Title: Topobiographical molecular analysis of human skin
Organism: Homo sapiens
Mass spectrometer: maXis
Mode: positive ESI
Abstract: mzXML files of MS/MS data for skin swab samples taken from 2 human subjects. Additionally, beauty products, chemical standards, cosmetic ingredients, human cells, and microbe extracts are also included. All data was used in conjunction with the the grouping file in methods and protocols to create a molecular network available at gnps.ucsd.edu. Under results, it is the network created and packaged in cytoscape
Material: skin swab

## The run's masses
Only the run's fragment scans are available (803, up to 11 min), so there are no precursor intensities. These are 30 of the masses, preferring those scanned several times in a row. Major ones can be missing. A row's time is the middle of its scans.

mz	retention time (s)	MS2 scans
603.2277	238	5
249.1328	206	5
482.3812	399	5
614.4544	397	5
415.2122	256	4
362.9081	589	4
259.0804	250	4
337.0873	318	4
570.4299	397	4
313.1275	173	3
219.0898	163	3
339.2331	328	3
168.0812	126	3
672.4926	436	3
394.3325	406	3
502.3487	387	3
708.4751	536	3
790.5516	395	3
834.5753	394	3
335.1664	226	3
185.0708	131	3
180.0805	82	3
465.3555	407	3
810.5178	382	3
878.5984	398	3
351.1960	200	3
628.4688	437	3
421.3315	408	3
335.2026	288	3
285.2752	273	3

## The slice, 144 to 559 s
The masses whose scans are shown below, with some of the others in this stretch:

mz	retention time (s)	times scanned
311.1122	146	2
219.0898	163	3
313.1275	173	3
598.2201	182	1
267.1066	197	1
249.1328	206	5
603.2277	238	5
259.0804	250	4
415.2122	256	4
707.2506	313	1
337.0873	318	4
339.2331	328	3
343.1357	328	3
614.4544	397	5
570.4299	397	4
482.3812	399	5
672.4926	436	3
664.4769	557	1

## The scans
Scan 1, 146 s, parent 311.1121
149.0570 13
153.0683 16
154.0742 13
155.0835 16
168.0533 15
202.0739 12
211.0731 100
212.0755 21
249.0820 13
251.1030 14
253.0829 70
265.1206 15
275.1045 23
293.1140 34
Tentative composition C15H19O7+. The call may need more than this one scan. Some main peaks are unassigned, so the spectrum may be mixed.

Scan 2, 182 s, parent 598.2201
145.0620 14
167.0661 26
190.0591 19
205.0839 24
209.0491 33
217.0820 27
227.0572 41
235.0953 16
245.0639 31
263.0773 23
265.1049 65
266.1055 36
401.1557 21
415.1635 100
Tentative composition C28H37O14+. The selected precursor is its M+1 isotope peak.

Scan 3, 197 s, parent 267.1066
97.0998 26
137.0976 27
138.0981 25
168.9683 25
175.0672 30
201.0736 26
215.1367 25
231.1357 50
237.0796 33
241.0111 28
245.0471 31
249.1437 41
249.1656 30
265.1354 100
Tentative composition C11H15N4O4+. The call may need more than this one scan.

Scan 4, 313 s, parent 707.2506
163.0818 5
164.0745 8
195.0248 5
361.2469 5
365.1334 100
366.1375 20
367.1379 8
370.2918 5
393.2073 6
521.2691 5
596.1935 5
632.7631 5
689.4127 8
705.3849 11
Tentative composition C32H44NaO16+. (p = 0.55).
Assigned peaks: 195.0248 C7H8NaO5+

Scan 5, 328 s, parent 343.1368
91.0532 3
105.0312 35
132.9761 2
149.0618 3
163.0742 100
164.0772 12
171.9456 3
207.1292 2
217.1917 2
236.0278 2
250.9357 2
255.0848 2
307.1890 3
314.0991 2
Tentative composition C16H23O8+. (p = 0.65).
Possible structures for C16H22O8 [M+H]+ (probability): O=C(OCCCOC1OC(CO)C(O)C(O)C1O)c1ccccc1 (in silico): 10% | not listed: 90%
Assigned peaks: 163.0742 C10H11O2+ | 105.0312 C7H5O+

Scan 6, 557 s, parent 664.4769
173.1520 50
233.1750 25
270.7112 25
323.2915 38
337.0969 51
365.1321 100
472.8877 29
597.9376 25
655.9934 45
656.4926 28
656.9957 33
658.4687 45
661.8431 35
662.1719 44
Tentative composition C36H67NNaO8+. This ion alone may not settle the call.

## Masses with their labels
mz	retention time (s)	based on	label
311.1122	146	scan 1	tentatively C15H19O7+ (the spectrum may be mixed)
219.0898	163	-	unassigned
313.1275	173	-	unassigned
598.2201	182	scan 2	perhaps an isotope peak of C28H37O14+
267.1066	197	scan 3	tentatively C11H15N4O4+
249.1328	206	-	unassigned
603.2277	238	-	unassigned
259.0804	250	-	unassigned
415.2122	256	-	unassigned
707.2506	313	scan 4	tentatively C32H44NaO16+
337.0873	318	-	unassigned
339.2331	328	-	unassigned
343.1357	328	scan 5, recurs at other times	tentatively C16H23O8+ (perhaps background, or a peak's tail)
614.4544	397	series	probably a PEG-type polymer or detergent, in a series 44.026 Da apart in neutral mass
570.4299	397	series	probably a PEG-type polymer or detergent, in a series 44.026 Da apart in neutral mass
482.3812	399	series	probably a PEG-type polymer or detergent, in a series 44.026 Da apart in neutral mass
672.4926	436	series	probably a PEG-type polymer or detergent, in a series 44.026 Da apart in neutral mass
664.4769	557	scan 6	tentatively C36H67NNaO8+